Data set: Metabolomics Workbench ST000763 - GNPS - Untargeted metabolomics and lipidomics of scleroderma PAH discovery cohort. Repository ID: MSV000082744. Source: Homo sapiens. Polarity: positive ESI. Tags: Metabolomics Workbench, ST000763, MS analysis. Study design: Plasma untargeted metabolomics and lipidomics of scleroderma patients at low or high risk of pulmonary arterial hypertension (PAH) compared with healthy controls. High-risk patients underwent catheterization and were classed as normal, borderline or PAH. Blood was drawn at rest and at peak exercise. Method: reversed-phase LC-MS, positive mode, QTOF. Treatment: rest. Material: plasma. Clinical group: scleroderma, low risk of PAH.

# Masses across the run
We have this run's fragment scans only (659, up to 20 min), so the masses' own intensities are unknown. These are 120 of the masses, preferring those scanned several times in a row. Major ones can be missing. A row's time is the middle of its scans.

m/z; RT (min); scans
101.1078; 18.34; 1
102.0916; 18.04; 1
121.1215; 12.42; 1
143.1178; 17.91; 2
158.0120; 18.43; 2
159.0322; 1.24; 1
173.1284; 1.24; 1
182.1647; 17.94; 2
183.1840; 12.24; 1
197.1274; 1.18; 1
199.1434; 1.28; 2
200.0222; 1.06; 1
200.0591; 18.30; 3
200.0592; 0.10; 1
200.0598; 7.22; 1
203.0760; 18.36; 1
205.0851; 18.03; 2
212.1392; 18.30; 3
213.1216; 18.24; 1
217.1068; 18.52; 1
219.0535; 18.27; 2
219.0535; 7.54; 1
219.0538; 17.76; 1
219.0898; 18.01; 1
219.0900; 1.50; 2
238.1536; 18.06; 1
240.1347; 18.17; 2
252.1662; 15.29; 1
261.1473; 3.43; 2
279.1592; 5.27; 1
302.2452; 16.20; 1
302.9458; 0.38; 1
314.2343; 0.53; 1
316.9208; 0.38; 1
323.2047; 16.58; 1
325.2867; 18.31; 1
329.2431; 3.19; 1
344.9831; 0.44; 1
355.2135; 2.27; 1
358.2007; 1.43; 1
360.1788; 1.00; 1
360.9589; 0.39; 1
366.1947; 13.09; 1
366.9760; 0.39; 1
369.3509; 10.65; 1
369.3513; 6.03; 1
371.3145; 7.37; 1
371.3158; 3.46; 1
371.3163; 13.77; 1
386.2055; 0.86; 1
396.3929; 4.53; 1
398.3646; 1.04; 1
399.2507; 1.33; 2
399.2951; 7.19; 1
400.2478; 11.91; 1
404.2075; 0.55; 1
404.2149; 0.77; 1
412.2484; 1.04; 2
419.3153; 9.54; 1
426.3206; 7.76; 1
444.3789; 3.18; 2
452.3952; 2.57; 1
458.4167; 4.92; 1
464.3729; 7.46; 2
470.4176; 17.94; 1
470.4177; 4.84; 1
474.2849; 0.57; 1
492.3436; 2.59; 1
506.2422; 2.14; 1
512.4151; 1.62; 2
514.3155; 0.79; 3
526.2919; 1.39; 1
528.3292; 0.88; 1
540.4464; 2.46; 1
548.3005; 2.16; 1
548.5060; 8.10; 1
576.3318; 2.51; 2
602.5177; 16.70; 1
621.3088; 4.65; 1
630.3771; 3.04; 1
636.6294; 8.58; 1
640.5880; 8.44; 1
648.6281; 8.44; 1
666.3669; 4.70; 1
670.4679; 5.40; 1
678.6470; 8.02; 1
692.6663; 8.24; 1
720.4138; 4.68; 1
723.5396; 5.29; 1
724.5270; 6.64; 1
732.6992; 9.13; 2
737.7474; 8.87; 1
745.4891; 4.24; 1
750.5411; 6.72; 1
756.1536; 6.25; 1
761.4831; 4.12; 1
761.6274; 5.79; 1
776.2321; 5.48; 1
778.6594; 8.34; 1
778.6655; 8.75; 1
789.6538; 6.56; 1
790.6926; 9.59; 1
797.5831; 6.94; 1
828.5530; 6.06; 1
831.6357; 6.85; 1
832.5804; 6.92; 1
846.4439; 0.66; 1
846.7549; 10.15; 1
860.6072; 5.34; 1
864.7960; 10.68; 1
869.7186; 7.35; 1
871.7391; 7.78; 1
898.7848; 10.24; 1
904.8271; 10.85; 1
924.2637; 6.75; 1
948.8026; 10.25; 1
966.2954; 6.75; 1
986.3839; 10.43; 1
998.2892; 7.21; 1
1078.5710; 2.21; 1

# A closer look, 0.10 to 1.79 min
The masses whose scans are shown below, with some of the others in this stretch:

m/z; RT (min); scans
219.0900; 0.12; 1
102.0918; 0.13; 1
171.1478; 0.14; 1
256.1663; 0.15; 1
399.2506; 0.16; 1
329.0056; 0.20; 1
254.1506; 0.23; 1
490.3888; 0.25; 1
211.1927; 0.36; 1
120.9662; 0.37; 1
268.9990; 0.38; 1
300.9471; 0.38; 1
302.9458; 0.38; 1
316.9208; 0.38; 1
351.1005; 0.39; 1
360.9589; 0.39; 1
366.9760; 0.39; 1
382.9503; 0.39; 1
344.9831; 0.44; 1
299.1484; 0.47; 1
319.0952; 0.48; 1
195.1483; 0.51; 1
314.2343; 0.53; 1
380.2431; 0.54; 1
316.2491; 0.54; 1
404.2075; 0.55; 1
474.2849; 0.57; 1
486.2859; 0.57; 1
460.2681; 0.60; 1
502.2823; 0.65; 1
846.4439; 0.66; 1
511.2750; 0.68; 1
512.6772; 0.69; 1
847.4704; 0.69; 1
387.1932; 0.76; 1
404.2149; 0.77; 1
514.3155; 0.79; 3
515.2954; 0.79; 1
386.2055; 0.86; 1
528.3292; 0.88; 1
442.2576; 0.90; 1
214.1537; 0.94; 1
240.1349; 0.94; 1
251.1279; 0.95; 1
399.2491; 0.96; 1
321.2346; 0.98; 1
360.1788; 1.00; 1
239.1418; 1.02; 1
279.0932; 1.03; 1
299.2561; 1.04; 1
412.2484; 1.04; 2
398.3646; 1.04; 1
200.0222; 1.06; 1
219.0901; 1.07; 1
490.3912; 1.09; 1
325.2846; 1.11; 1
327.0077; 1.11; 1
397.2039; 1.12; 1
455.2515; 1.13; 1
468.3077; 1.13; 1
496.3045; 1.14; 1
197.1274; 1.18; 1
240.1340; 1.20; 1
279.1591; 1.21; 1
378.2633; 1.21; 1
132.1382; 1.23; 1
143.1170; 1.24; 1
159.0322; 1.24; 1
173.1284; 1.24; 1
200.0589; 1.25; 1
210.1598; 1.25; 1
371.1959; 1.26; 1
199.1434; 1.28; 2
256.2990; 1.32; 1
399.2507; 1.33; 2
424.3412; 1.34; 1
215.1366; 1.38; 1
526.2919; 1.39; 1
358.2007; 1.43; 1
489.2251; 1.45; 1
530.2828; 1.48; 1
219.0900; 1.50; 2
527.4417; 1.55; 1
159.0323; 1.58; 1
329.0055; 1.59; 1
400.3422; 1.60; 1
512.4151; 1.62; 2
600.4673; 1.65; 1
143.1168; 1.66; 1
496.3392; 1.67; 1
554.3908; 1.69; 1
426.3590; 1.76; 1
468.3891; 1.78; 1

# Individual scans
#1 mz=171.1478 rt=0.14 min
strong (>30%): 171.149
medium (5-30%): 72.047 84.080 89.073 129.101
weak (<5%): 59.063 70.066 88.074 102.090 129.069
Composition C9H19N2O+; not identified further. This scan alone may not settle the call.

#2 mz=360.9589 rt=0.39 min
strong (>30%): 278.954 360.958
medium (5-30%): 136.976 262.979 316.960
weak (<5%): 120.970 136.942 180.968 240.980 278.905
Reads as inorganic or metal-containing ion. Estimated probability 0.80.

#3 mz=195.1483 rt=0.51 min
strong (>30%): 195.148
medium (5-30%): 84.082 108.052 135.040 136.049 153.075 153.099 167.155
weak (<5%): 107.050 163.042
Tentative composition C11H19N2O+.

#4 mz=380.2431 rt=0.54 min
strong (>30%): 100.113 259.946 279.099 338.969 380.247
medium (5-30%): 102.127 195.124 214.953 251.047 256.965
Small ions: 102.127 C6H16N+, 100.113 C6H14N+.

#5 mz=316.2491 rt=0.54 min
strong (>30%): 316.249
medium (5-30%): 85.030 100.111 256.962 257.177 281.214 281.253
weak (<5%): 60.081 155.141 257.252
Lipid: CAR 10:0 (C17H33NO4, [M+H]+).
Peak formulas, by exact mass: 60.081 C3H10N+; 85.030 C4H5O2+; 316.249 precursor

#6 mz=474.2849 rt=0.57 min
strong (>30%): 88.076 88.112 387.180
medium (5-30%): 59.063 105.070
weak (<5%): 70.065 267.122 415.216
Tentative formulas, best first: C27H40NO6+ 0.63. Under C27H40NO6+: assigned ions: 387.180 C22H27O6+, 105.070 C8H9+, 88.112 C5H14N+, 88.076 C4H10NO+.

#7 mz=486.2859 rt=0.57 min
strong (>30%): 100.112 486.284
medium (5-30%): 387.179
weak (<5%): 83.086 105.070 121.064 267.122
Small ions: 105.070 C8H9+, 100.112 C6H14N+, 83.086 C6H11+. Tentative formulas, best first: C28H40NO6+ 0.31.

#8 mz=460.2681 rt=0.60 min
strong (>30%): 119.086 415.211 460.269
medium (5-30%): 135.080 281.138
Tentative composition C26H38NO6+. Estimated probability 0.59.
Peak formulas, by exact mass: 119.086 C9H11+; 135.080 C9H11O+; 281.138 C15H21O5+; 415.211 C24H31O6+ loss of C2H7N; 460.269 precursor

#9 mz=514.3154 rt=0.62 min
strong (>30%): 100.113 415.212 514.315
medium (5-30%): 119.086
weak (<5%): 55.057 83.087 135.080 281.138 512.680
Small ions: 119.086 C9H11+, 100.113 C6H14N+. Tentative formulas, best first: C30H44NO6+ 0.39.

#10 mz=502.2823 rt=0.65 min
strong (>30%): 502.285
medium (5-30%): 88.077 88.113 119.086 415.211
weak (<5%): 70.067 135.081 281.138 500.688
Small ions: 119.086 C9H11+, 88.113 C5H14N+, 88.077 C4H10NO+. Tentative formulas, best first: C28H40NO7+ 0.16.

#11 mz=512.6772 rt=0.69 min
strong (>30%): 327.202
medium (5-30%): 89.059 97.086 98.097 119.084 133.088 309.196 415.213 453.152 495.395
Small ions: 98.097 C6H12N+, 89.059 C4H9O2+. Commonly read as 89.059 (polyethylene glycol unit), though other structures fit.

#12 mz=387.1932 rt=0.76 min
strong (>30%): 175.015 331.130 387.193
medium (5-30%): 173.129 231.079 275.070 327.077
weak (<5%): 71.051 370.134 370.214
Tentative composition C19H32O6P+. Estimated probability 0.66.
Possible structures for C19H31O6P [M+H]+ (probability): CC(C)(C)c1ccc(OP2(=O)OCC(CO)(CO)CO2)c(C(C)(C)C)c1 (in silico) (0.18); none of these (0.82)
Peak formulas, by exact mass: 175.015 C6H8O4P+; 231.079 C10H16O4P+; 331.130 C15H24O6P+ loss of C4H8; 387.193 precursor

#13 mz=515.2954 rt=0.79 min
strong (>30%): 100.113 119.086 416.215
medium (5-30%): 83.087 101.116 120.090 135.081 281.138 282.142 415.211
Small ions: 119.086 C9H11+, 100.113 C6H14N+.

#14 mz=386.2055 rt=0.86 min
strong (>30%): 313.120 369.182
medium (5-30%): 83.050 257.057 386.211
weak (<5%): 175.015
Tentative composition C19H33NO5P+. Estimated probability 0.57.
Peak formulas, by exact mass: 83.050 C5H7O+; 175.015 C6H8O4P+; 257.057 C11H14O5P+; 313.120 C15H22O5P+ loss of C4H11N; 369.182 C19H30O5P+ loss of NH3; 386.211 precursor

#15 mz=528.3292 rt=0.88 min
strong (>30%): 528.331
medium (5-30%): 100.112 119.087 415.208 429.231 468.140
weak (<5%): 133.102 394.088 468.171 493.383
Small ions: 133.102 C10H13+, 100.112 C6H14N+.

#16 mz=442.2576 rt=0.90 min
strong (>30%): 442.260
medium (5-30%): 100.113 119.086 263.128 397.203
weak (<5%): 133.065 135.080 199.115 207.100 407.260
Tentative composition C26H36NO5+. Estimated probability 0.56.
Peak formulas, by exact mass: 100.113 C6H14N+; 119.086 C9H11+; 133.065 C9H9O+; 135.080 C9H11O+; 207.100 C12H15O3+; 263.128 C15H19O4+; 397.203 C24H29O5+ loss of C2H7N; 442.260 precursor

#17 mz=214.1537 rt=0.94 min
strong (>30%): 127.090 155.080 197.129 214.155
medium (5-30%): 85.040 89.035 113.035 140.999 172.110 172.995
Tentative composition C10H20N3O2+. Estimated probability 0.74.
Peak formulas, by exact mass: 85.040 C3H5N2O+; 89.035 C2H5N2O2+; 113.035 C4H5N2O2+; 155.080 C7H11N2O2+ loss of C3H9N; 197.129 C10H17N2O2+ loss of NH3; 214.155 precursor

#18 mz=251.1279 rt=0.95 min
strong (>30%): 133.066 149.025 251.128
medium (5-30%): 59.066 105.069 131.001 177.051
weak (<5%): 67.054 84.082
Likely formula C14H18O4 ([M+H]+, ion C14H19O4+). This scan alone may not settle the call. Estimated probability 0.84.
Possible structures for C14H18O4 [M+H]+ (probability): 2-methylpropanoyloxymethyl 4-ethylbenzoate, CCc1ccc(C(=O)OCOC(=O)C(C)C)cc1 (0.13); none of these (0.87)
Peak formulas, by exact mass: 105.069 C8H9+; 133.066 C9H9O+; 251.128 precursor

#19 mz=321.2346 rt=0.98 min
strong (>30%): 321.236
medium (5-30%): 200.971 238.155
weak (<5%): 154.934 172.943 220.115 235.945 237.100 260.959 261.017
No annotation.

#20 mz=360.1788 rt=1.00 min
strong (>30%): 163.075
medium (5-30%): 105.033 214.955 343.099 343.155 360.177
Tentatively Di(propylene glycol) dibenzoate, CC(COCC(C)OC(=O)c1ccccc1)OC(=O)c1ccccc1 or a related isomer (C20H22O5, [M+NH4]+). Estimated probability 0.57.
Possible structures for C20H22O5 [M+NH4]+ (probability): Di(propylene glycol) dibenzoate, CC(COCC(C)OC(=O)c1ccccc1)OC(=O)c1ccccc1 (0.40); 3-(3-benzoyloxypropoxy)propyl benzoate, O=C(OCCCOCCCOC(=O)c1ccccc1)c1ccccc1 (0.08); 2-(2-benzoyloxypropoxy)propyl benzoate, CC(COC(=O)c1ccccc1)OCC(C)OC(=O)c1ccccc1 (0.04); 2-(1-benzoyloxypropan-2-yloxy)propyl benzoate, CC(COC(=O)c1ccccc1)OC(C)COC(=O)c1ccccc1 (0.03); none of these (0.45)
Peak formulas, by exact mass: 105.033 C7H5O+; 163.075 C10H11O2+; 343.155 C20H23O5+ loss of NH3; 360.177 precursor

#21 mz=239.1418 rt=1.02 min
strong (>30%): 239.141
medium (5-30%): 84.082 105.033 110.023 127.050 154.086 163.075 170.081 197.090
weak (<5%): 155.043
Small ions: 84.082 C5H10N+. Commonly read as 84.082 (lysine or pipecolate immonium), though other structures fit.

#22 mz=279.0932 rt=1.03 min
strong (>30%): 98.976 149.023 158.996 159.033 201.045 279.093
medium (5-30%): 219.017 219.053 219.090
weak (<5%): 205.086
Composition C18H16OP+; not identified further. Some main peaks are unassigned, so the spectrum may be mixed.

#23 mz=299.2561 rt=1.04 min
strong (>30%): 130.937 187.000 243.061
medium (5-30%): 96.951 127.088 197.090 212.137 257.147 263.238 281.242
Composition C18H35O3+; not identified further. This scan alone may not settle the call. Some main peaks are unassigned, so the spectrum may be mixed.

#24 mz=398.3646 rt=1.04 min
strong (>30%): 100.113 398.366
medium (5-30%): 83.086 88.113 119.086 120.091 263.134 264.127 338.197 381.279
Tentative composition C24H48NO3+. Estimated probability 0.73.
Peak formulas, by exact mass: 83.086 C6H11+; 88.113 C5H14N+; 100.113 C6H14N+; 119.086 C9H11+; 398.366 precursor

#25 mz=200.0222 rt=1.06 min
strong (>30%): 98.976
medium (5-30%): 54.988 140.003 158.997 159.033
Reads as calcium adduct ion (CaC6H10NO4+). Estimated probability 0.80.

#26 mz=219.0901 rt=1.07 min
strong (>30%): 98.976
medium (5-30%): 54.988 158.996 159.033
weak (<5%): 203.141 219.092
Reads as metal adduct ion. Estimated probability 0.71.

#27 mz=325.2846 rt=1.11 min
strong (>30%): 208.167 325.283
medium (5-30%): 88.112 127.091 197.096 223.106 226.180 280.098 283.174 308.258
Losses from the precursor: NH3 to 308.258. Small ions: 88.112 C5H14N+.

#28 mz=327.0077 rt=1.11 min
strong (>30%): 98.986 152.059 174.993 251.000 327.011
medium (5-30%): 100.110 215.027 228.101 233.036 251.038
Likely formula C9H18Cl3O4P ([M+H]+, ion C9H19Cl3O4P+).

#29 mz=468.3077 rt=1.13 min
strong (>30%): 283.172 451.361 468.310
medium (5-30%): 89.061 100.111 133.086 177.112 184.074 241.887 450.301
Composition C22H47NO7P+; not identified further. This scan alone may not settle the call.

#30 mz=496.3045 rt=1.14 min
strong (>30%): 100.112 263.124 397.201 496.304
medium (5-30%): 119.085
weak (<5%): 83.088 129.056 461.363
Small ions: 119.085 C9H11+, 100.112 C6H14N+.

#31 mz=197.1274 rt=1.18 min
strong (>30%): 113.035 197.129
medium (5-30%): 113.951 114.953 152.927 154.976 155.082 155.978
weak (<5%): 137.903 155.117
Tentative composition C10H17N2O2+. This scan alone may not settle the call. Estimated probability 0.73.
Peak formulas, by exact mass: 113.035 C4H5N2O2+ loss of C6H12; 155.082 C7H11N2O2+ loss of C3H6; 155.117 C8H15N2O+ loss of C2H2O; 197.129 precursor

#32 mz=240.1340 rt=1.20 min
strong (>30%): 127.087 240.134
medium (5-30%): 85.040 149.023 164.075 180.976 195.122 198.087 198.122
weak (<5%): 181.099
Losses from the precursor: C3H6 to 198.087. Small ions: 127.087 C6H11N2O+, 85.040 C3H5N2O+. Tentative formulas, best first: C11H18N3O3+ 0.43.

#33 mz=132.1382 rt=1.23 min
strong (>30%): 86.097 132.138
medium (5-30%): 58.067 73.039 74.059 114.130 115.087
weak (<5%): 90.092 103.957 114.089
Likely formula C7H17NO ([M+H]+, ion C7H18NO+). Estimated probability 0.91.
Peak formulas, by exact mass: 74.059 C3H8NO+ loss of C4H10; 86.097 C5H12N+ loss of C2H6O; 90.092 C4H12NO+ loss of C3H6; 132.138 precursor

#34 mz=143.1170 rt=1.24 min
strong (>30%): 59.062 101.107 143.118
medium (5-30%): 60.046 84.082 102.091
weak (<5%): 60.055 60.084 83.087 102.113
Tentative composition C7H15N2O+. The call may need more than this one scan.

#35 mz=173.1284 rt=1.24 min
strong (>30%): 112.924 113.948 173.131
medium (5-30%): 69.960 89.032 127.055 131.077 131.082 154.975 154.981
Losses from the precursor: C3H6 to 131.082.

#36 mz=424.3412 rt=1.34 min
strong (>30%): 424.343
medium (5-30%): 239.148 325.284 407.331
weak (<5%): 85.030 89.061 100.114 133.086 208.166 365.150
Small ions: 89.061 C4H9O2+.

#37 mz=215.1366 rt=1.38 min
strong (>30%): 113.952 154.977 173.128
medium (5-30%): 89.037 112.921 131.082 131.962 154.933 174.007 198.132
Unknown.

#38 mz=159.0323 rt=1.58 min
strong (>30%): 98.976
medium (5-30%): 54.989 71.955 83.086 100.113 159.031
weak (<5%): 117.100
Reads as inorganic or metal-containing ion. Estimated probability 0.80.

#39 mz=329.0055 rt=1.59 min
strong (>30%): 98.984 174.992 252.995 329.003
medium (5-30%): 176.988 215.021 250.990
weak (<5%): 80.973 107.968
Tentative composition C9H19Cl3O4P+. The selected precursor is its M+2 isotope peak. Estimated probability 0.51.

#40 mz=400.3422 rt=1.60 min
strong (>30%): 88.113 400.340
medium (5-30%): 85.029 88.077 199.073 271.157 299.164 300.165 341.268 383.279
Composition C23H46NO4+; not identified further. Estimated probability 0.97. Likely class: Fatty Acyls.
Peak formulas, by exact mass: 85.029 C4H5O2+; 88.113 C5H14N+; 341.268 C20H37O4+ loss of C3H9N; 400.340 precursor

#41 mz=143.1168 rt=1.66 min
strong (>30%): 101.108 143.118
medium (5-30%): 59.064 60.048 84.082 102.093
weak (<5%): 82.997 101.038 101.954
Tentative composition C7H15N2O+. The call may need more than this one scan.

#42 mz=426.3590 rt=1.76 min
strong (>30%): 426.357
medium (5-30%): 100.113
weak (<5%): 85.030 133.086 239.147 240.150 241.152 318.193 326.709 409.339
Small ions: 100.113 C6H14N+. Tentative formulas, best first: C25H48NO4+ 0.09.

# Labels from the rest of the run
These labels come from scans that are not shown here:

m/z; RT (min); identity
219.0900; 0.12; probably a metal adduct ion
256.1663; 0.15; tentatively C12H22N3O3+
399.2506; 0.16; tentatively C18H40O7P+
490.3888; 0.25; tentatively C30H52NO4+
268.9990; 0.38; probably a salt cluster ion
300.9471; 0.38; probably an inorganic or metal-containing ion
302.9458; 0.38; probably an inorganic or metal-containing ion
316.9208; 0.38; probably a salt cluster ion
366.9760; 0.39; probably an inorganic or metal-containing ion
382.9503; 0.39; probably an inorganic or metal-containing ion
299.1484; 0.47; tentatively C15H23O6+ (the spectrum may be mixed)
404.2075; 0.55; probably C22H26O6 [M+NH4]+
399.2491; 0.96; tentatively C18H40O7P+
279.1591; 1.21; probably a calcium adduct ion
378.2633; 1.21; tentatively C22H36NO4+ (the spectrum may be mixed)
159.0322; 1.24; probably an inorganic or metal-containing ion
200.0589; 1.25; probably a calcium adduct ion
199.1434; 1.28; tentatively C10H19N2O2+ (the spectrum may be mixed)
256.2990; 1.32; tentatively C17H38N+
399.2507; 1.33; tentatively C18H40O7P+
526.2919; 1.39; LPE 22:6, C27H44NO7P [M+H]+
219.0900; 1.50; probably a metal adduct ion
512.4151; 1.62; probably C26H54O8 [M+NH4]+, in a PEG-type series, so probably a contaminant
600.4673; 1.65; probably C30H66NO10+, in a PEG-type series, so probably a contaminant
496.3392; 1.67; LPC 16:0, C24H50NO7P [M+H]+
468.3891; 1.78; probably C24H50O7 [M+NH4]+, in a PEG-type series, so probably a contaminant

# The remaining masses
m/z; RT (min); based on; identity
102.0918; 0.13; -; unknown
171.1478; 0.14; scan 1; probably C9H19N2O+
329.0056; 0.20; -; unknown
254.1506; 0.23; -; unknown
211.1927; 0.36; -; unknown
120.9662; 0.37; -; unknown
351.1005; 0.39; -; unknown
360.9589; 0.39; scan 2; probably an inorganic or metal-containing ion
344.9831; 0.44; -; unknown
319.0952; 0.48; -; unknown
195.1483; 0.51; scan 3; tentatively C11H19N2O+
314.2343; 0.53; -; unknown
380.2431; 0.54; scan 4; unknown
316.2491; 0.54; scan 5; CAR 10:0, C17H33NO4 [M+H]+
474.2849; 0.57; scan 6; unknown
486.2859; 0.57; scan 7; unknown
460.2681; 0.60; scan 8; tentatively C26H38NO6+
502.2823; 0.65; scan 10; unknown
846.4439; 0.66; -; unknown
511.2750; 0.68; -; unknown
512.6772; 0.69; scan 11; unknown
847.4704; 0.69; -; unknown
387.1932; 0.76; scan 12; tentatively C19H32O6P+
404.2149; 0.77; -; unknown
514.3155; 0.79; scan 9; unknown
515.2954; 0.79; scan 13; unknown
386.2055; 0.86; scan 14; tentatively C19H33NO5P+
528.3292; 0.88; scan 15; unknown
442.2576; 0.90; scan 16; tentatively C26H36NO5+
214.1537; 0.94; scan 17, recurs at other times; tentatively C10H20N3O2+ (perhaps background, or a peak's tail)
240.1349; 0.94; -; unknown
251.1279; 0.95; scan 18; probably C14H18O4 [M+H]+
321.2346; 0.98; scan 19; unknown
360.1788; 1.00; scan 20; tentatively Di(propylene glycol) dibenzoate or an isomer, C20H22O5 [M+NH4]+, usually a lab contaminant
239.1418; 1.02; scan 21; unknown
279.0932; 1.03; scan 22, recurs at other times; probably C18H16OP+ (the spectrum may be mixed) (perhaps background, or a peak's tail)
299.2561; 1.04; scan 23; probably C18H35O3+ (the spectrum may be mixed)
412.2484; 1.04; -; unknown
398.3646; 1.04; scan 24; tentatively C24H48NO3+
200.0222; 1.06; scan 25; probably a calcium adduct ion
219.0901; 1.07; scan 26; probably a metal adduct ion
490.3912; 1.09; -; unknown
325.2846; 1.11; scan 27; unknown
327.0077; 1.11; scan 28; probably C9H18Cl3O4P [M+H]+
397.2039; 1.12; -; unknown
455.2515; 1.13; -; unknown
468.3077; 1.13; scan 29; probably C22H47NO7P+
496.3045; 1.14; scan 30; unknown
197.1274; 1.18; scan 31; tentatively C10H17N2O2+
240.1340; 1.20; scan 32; unknown
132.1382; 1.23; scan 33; probably C7H17NO [M+H]+
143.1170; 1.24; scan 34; tentatively C7H15N2O+
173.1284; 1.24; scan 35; unknown
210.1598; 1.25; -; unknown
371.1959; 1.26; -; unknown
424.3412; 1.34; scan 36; unknown
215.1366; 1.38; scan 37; unknown
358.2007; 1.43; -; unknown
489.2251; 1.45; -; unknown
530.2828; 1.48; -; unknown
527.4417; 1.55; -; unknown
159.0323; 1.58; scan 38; probably an inorganic or metal-containing ion
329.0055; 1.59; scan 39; perhaps an isotope peak of C9H19Cl3O4P+
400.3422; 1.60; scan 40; C23H46NO4+
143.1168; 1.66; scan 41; tentatively C7H15N2O+
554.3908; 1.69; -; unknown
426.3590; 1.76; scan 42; unknown